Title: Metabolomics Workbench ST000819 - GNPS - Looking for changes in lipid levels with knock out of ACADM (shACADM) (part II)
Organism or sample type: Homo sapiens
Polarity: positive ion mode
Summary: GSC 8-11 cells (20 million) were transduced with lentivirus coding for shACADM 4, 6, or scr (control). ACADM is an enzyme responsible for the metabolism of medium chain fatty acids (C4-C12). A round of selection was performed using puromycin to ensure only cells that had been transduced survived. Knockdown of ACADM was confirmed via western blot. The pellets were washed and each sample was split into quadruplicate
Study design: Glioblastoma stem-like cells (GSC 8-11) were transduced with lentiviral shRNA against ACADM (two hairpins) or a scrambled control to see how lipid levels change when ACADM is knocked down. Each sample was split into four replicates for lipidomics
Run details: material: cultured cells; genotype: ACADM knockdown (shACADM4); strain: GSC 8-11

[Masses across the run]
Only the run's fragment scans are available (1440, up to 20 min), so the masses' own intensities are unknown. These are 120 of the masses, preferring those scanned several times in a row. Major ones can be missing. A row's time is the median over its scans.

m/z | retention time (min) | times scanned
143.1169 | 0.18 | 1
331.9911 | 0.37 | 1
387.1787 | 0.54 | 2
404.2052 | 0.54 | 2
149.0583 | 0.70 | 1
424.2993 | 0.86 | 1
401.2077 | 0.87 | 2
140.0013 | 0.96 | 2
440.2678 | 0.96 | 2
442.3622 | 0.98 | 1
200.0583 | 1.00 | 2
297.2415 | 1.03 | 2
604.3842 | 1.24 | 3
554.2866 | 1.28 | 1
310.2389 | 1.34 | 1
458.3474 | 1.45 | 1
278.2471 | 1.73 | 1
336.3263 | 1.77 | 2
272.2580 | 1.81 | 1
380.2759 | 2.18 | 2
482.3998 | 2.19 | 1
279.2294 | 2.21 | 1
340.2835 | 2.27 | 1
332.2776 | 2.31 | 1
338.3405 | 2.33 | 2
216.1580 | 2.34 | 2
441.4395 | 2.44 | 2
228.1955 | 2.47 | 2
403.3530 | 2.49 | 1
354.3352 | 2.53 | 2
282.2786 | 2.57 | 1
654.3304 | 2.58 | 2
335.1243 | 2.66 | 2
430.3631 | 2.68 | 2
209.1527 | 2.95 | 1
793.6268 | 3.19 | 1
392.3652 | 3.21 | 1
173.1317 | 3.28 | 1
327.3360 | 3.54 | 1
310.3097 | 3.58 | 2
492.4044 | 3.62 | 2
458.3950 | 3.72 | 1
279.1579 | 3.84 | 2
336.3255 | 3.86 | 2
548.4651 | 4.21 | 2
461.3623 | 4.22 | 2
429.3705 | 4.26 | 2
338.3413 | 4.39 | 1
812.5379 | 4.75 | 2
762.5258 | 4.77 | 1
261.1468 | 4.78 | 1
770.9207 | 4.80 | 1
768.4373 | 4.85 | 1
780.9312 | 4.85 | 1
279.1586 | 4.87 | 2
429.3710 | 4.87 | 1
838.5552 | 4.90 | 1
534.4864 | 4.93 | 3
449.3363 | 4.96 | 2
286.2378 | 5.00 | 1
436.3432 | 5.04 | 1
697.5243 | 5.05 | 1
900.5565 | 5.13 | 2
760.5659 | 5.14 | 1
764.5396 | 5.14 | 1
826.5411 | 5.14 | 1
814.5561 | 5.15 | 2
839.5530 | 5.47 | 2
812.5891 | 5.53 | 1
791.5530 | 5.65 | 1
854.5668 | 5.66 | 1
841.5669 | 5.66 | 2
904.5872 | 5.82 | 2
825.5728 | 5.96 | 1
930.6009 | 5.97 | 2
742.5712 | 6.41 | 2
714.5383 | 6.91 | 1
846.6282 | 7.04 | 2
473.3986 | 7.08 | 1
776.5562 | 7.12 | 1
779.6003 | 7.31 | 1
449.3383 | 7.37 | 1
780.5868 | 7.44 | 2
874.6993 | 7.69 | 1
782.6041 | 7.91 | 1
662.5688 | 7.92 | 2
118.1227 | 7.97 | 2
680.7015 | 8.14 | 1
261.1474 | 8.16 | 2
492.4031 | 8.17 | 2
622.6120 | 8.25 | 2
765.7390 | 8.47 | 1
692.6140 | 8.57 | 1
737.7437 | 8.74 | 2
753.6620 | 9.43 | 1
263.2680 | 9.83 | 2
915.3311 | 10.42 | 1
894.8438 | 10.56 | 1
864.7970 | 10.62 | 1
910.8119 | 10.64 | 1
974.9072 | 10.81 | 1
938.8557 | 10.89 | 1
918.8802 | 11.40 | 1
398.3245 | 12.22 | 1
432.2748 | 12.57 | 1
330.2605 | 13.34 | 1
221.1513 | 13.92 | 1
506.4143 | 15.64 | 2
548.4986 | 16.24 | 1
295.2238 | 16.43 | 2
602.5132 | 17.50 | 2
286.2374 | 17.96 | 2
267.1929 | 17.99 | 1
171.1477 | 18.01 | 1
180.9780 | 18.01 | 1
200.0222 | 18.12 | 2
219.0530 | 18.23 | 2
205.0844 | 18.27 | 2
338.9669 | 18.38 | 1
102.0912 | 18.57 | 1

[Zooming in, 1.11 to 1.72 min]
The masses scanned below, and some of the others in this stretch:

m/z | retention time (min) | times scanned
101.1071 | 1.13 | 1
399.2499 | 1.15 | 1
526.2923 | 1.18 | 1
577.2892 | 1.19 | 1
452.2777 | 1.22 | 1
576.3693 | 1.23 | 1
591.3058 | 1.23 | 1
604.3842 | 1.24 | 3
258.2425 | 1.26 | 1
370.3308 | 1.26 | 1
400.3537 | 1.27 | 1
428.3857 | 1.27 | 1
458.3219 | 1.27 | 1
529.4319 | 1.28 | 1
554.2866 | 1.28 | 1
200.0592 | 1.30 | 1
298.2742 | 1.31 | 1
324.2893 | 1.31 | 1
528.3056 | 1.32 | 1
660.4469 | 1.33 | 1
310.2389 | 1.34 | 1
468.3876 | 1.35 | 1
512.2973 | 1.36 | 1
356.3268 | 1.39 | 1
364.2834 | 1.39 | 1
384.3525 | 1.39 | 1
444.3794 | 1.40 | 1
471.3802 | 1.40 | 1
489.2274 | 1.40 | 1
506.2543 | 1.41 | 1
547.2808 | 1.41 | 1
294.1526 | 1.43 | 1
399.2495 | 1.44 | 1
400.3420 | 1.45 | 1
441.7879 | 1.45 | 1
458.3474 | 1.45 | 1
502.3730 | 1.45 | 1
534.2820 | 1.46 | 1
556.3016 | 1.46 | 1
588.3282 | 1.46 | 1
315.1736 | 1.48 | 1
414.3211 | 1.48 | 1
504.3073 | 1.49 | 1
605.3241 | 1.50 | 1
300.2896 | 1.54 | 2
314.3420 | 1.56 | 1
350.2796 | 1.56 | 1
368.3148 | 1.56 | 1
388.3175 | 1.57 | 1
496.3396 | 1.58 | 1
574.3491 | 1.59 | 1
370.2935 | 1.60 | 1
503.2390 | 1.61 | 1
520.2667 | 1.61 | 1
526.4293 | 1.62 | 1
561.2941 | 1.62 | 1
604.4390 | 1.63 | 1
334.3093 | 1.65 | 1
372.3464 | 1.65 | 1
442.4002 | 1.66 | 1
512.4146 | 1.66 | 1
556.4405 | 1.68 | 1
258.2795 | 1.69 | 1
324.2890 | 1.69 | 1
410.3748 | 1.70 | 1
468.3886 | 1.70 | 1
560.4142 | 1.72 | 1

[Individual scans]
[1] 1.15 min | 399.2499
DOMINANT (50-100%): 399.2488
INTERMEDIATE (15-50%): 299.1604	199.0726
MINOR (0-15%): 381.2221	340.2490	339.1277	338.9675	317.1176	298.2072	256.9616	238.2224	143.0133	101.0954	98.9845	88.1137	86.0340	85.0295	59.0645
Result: [M+H]+ of C18H39O7P: Tri(butoxyethyl)phosphate, CCCCOCCOP(=O)(OCCOCCCC)OCCOCCCC, or an isomer much like it. Confidence 0.92. Class: Organic phosphoric acids and derivatives.
Annotated peaks: 98.9845: H4O4P+; 101.0954: C6H13O+; 199.0726: C6H16O5P+; 299.1604: C12H28O6P+ loss of C6H12O; 399.2488: precursor
Candidates for C18H39O7P [M+H]+, with the chance of each: Tri(butoxyethyl)phosphate, CCCCOCCOP(=O)(OCCOCCCC)OCCOCCCC 46%; other 54%

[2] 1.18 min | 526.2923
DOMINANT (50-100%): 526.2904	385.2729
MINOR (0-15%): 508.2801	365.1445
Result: [M+H]+ of LPE 22:6, C27H44NO7P (rule-based lipid annotation).
Annotated peaks: 385.2729: C25H37O3+ loss of C2H8NO4P; 508.2801: C27H43NO6P+ loss of H2O; 526.2904: precursor

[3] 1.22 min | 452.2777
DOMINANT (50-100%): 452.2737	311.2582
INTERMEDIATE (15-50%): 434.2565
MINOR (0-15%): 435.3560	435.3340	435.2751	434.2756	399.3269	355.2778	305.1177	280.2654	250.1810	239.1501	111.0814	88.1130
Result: lysophosphatidylethanolamine; LPE 16:1; C21H42NO7P; [M+H]+.
Annotated peaks: 88.1130: C5H14N+; 239.1501: C13H21NO3+•; 311.2582: C19H35O3+ loss of C2H8NO4P; 452.2737: precursor

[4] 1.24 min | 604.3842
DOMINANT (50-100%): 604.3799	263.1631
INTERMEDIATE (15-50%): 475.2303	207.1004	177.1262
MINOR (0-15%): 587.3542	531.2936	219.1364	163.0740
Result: Likely Cc1cc(CCC(=O)OCCOCCOCCOC(=O)CCc2cc(C)c(O)c(C(C)(C)C)c2)cc(C(C)(C)C)c1O (C34H50O8, [M+NH4]+). Confidence 0.81. Class: Benzene and substituted derivatives.
Annotated peaks: 177.1262: C12H17O+; 207.1004: C12H15O3+; 219.1364: C14H19O2+; 263.1631: C16H23O3+; 475.2303: C26H35O8+ loss of C8H19N; 531.2936: C30H43O8+ loss of C4H11N; 587.3542: C34H51O8+ loss of NH3; 604.3799: precursor
Candidates for C34H50O8 [M+NH4]+, with the chance of each: Cc1cc(CCC(=O)OCCOCCOCCOC(=O)CCc2cc(C)c(O)c(C(C)(C)C)c2)cc(C(C)(C)C)c1O 81%; Cc1cc(O)c(C(C)(C)C)cc1CCC(=O)OCCOCCOCCOC(=O)CCc1cc(C(C)(C)C)c(O)cc1C 5%; other 14%

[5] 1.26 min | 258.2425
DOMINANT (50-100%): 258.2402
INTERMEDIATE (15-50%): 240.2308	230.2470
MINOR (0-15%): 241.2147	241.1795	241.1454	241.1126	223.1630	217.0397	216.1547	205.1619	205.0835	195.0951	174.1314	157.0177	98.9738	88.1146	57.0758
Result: Candidate ion formulas, none certain: C15H32NO2+, score 0.80. The first would be C15H31NO2 as [M+H]+. Under C15H32NO2+: peaks explained: 241.2147 C15H29O2+, 240.2308 C15H30NO+, 230.2470 C14H32NO+. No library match.

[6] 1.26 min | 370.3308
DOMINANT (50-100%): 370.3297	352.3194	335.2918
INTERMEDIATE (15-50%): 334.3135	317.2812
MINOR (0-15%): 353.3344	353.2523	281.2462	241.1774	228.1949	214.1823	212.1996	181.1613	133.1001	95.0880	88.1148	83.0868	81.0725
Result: Best ion formula, uncertain: C22H44NO3+. Another ion of the same compound would help confirm this. Confidence 0.72.
Annotated peaks: 133.1001: C10H13+; 212.1996: C13H26NO+ loss of C9H18O2; 228.1949: C13H26NO2+ loss of C9H18O; 281.2462: C18H33O2+ loss of C4H11NO; 335.2918: C22H39O2+ loss of H2O + NH3; 352.3194: C22H42NO2+ loss of H2O; 370.3297: precursor

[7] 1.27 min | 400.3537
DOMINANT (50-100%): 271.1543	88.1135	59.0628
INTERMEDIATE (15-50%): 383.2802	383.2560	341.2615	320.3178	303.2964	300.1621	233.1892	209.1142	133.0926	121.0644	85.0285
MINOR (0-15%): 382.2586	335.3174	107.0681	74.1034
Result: Low-mass fragments fit 85.0285 C4H5O2+. No confident formula. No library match.

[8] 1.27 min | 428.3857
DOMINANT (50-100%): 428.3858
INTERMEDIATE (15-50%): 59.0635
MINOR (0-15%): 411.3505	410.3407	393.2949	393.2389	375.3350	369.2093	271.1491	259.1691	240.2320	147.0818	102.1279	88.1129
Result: Low-mass fragments fit 102.1279 C6H16N+, 88.1129 C5H14N+. No confident formula. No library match.

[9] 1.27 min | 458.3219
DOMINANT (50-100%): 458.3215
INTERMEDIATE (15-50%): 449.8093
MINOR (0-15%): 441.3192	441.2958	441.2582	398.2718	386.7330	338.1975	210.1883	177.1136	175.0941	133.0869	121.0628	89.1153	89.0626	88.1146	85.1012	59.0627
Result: Mass differences fit NH3 to 441.2958. Low-mass fragments fit 85.1012 C6H13+. No confident formula. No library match.

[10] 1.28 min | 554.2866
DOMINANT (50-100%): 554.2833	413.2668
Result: Mass differences fit C2H8NO4P to 413.2668. Candidate ion formulas, none certain: C28H45NO8P+, score 0.20. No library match.

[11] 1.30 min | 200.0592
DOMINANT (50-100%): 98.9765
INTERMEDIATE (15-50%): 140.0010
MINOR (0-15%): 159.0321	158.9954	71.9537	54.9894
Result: Likely calcium adduct ion: CaC7H14NO3+. Confidence 0.58.

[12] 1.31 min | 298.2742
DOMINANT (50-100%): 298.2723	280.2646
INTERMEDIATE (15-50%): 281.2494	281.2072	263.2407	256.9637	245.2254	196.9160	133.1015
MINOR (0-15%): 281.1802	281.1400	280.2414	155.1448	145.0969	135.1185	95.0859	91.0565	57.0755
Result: Best ion formula, uncertain: C18H36NO2+.

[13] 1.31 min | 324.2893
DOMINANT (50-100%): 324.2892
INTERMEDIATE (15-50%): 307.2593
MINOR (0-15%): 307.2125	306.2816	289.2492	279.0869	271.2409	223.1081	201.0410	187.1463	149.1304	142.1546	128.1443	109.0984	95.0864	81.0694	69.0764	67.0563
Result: Ion formula C20H38NO2+; adduct and structure open.

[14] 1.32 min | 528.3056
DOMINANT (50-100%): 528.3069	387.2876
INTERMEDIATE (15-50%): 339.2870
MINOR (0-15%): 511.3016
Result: Fragments are those of a lysophosphatidylethanolamine. Mass fits LPE 22:5, C27H46NO7P, as [M+H]+. Double-bond position and branching are not determined.
Annotated peaks: 339.2870: C21H39O3+ loss of C6H8NO4P; 387.2876: C25H39O3+ loss of C2H8NO4P; 528.3069: precursor

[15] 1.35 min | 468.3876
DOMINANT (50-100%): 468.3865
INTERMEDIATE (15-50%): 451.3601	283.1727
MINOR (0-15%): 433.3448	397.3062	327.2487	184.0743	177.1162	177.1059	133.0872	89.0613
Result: Best ion formula, uncertain: C24H54NO7+. The call may need more than this one scan.

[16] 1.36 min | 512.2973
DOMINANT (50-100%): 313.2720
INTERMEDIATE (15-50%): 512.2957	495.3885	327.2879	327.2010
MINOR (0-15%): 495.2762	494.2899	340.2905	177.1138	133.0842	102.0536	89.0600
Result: Ion formula C23H47NO9P+; adduct and structure open. A better scan would help confirm this. Confidence 0.92.
Annotated peaks: 89.0600: C4H9O2+; 313.2720: C19H37O3+ loss of C4H10NO6P; 327.2879: C20H39O3+ loss of C3H8NO6P; 494.2899: C23H45NO8P+ loss of H2O; 512.2957: precursor

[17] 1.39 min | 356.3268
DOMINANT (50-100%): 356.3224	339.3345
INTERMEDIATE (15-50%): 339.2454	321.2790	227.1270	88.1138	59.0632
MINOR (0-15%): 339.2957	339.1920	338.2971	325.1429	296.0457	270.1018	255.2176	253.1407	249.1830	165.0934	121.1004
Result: Low-mass fragments fit 121.1004 C9H13+. No confident formula. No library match.

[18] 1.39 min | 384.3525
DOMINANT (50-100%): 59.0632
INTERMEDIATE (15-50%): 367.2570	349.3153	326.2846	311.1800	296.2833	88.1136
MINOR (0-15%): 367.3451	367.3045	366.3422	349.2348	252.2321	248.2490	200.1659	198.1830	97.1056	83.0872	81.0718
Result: Mass differences fit H2O to 366.3422, H2O + NH3 to 349.3153. No confident formula. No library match.

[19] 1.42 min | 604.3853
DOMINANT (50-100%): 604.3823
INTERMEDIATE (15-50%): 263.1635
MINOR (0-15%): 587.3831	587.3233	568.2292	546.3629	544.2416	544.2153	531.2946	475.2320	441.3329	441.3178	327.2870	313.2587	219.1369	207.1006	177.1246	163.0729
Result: Likely Cc1cc(CCC(=O)OCCOCCOCCOC(=O)CCc2cc(C)c(O)c(C(C)(C)C)c2)cc(C(C)(C)C)c1O (C34H50O8, [M+NH4]+). Confidence 0.78. Class: Benzene and substituted derivatives.
Annotated peaks: 207.1006: C12H15O3+; 219.1369: C14H19O2+; 263.1635: C16H23O3+; 327.2870: C20H39O3+; 441.3178: C25H45O6+ loss of C9H9NO2; 441.3329: C29H45O3+ loss of C5H9NO5; 475.2320: C26H35O8+ loss of C8H19N; 531.2946: C30H43O8+ loss of C4H11N; 604.3823: precursor
Candidates for C34H50O8 [M+NH4]+, with the chance of each: Cc1cc(CCC(=O)OCCOCCOCCOC(=O)CCc2cc(C)c(O)c(C(C)(C)C)c2)cc(C(C)(C)C)c1O 78%; Cc1cc(O)c(C(C)(C)C)cc1CCC(=O)OCCOCCOCCOC(=O)CCc1cc(C(C)(C)C)c(O)cc1C 5%; other 17%

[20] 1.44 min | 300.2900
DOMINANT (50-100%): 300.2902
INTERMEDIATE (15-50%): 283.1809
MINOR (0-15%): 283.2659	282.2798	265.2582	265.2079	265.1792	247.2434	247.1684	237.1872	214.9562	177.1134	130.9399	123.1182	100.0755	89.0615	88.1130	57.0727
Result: Best ion formula, uncertain: C18H38NO2+.

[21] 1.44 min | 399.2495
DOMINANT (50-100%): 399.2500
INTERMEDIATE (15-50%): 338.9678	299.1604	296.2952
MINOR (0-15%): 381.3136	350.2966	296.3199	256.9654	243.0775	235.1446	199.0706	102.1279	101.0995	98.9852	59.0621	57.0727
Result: Ion formula C18H40O7P+; adduct and structure open. A better scan would help confirm this.

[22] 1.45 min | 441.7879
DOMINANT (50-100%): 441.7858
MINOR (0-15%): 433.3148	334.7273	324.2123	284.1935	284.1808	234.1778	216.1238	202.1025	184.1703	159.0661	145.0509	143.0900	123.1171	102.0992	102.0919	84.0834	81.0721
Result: Low-mass fragments fit 123.1171 C9H15+, 102.0919 C5H12NO+. No confident formula. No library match.

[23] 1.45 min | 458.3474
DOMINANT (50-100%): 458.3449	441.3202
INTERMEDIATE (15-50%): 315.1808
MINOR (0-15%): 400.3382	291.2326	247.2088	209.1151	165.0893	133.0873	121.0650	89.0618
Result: Mass differences fit NH3 to 441.3202. Low-mass fragments fit 121.0650 C8H9O+. No confident formula. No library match.

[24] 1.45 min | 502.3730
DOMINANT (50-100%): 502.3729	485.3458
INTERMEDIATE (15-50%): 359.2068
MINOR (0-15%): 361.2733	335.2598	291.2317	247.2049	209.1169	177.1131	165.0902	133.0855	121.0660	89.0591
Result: Likely formula C27H48O7 ([M+NH4]+, ion C27H52NO7+). Confidence 0.90. Class: Benzene and substituted derivatives.
Annotated peaks: 165.0902: C10H13O2+; 209.1169: C12H17O3+; 247.2049: C17H27O+; 359.2068: C18H31O7+ loss of C9H21N; 485.3458: C27H49O7+ loss of NH3; 502.3729: precursor
Candidates for C27H48O7 [M+NH4]+, with the chance of each: CCCCCCC(C)(C)c1ccc(OCCOCCOCCOCCOCCOCCO)cc1 13%; CCCCCCCCCc1ccc(OCCOCCOCCOCCOCCOCCO)cc1 12%; other 75%

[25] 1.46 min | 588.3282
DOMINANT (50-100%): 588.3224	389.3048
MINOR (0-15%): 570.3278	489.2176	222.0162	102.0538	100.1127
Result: Low-mass fragments fit 102.0538 C4H8NO2+, 100.1127 C6H14N+. No confident formula. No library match.

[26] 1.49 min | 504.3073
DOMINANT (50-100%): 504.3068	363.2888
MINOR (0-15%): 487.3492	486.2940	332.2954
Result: Lipid: LPE 20:3 (C25H46NO7P, [M+H]+).
Annotated peaks: 332.2954: C22H38NO+ loss of C3H9O6P; 363.2888: C23H39O3+ loss of C2H8NO4P; 486.2940: C25H45NO6P+ loss of H2O; 504.3068: precursor

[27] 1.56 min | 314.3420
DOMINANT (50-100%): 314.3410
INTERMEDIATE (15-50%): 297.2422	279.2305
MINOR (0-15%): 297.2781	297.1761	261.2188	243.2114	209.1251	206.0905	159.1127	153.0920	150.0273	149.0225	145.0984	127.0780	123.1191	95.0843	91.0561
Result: No confident formula. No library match.

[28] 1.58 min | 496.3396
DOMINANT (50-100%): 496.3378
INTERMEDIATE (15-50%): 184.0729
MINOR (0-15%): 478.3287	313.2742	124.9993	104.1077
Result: Lipid: LPC 16:0 (C24H50NO7P, [M+H]+).
Annotated peaks: 104.1077: C5H14NO+; 124.9993: C2H6O4P+; 184.0729: C5H15NO4P+; 313.2742: C19H37O3+ loss of C5H14NO4P; 478.3287: C24H49NO6P+ loss of H2O; 496.3378: precursor

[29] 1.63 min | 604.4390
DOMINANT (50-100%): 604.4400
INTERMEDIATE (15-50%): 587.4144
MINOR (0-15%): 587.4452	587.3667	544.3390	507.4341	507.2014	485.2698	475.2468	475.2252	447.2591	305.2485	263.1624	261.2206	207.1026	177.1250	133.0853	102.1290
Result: Mass differences fit NH3 to 587.4144. No confident formula. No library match.

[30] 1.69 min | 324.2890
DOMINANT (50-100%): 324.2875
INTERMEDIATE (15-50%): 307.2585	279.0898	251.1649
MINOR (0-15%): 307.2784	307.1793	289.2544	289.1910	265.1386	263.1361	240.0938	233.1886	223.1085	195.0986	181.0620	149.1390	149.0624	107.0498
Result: Best ion formula, uncertain: C20H38NO2+.

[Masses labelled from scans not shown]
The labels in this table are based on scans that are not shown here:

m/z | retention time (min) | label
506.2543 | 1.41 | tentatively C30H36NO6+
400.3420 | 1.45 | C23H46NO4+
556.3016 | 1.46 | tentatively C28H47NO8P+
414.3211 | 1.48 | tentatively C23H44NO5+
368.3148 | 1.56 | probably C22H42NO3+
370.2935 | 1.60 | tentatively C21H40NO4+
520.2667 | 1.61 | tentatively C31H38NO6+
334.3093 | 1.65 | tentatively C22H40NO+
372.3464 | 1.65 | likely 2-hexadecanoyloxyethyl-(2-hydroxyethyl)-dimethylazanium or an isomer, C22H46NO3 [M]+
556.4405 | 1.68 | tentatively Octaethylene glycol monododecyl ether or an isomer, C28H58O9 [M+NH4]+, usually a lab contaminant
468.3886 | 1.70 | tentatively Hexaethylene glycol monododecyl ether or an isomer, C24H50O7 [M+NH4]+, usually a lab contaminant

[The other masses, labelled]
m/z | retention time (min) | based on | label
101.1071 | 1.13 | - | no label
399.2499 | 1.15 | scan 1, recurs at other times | Tri(butoxyethyl)phosphate or an isomer, C18H39O7P [M+H]+, usually a lab contaminant (perhaps background, or a peak's tail)
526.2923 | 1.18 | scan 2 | LPE 22:6, C27H44NO7P [M+H]+
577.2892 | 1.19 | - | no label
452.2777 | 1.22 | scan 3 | LPE 16:1, C21H42NO7P [M+H]+
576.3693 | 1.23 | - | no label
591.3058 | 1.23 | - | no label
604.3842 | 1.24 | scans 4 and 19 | likely Cc1cc(CCC(=O)OCCOCCOCCOC(=O)CCc2cc(C)c(O)c(C(C)(C)C)c2)cc(C(C)(C)C)c1O, C34H50O8 [M+NH4]+, usually a lab contaminant
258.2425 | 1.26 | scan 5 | no label
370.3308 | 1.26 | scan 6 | tentatively C22H44NO3+
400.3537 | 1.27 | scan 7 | no label
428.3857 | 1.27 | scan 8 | no label
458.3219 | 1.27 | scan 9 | no label
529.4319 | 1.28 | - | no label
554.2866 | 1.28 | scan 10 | no label
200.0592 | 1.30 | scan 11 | probably a calcium adduct ion
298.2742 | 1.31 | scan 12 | tentatively C18H36NO2+
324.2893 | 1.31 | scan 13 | probably C20H38NO2+
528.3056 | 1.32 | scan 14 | LPE 22:5, C27H46NO7P [M+H]+
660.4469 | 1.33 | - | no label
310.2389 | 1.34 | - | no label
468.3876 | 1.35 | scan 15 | tentatively C24H54NO7+
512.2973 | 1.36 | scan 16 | probably C23H47NO9P+
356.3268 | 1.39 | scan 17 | no label
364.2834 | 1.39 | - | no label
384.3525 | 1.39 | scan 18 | no label
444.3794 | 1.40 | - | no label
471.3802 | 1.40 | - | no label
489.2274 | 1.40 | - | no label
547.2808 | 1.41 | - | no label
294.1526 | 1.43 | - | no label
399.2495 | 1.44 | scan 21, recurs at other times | probably C18H40O7P+ (perhaps background, or a peak's tail)
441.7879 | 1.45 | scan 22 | no label
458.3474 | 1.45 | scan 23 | no label
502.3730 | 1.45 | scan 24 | probably C27H48O7 [M+NH4]+
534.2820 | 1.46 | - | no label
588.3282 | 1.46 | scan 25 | no label
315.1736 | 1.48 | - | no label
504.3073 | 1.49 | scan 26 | LPE 20:3, C25H46NO7P [M+H]+
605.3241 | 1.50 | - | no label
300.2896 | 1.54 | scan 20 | tentatively C18H38NO2+
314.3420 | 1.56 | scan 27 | no label
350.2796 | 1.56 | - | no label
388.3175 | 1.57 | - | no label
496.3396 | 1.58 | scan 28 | LPC 16:0, C24H50NO7P [M+H]+
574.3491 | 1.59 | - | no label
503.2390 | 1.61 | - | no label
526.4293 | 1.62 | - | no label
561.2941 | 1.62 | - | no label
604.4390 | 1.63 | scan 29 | no label
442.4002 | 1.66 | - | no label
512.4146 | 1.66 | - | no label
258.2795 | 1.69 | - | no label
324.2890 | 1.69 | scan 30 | tentatively C20H38NO2+
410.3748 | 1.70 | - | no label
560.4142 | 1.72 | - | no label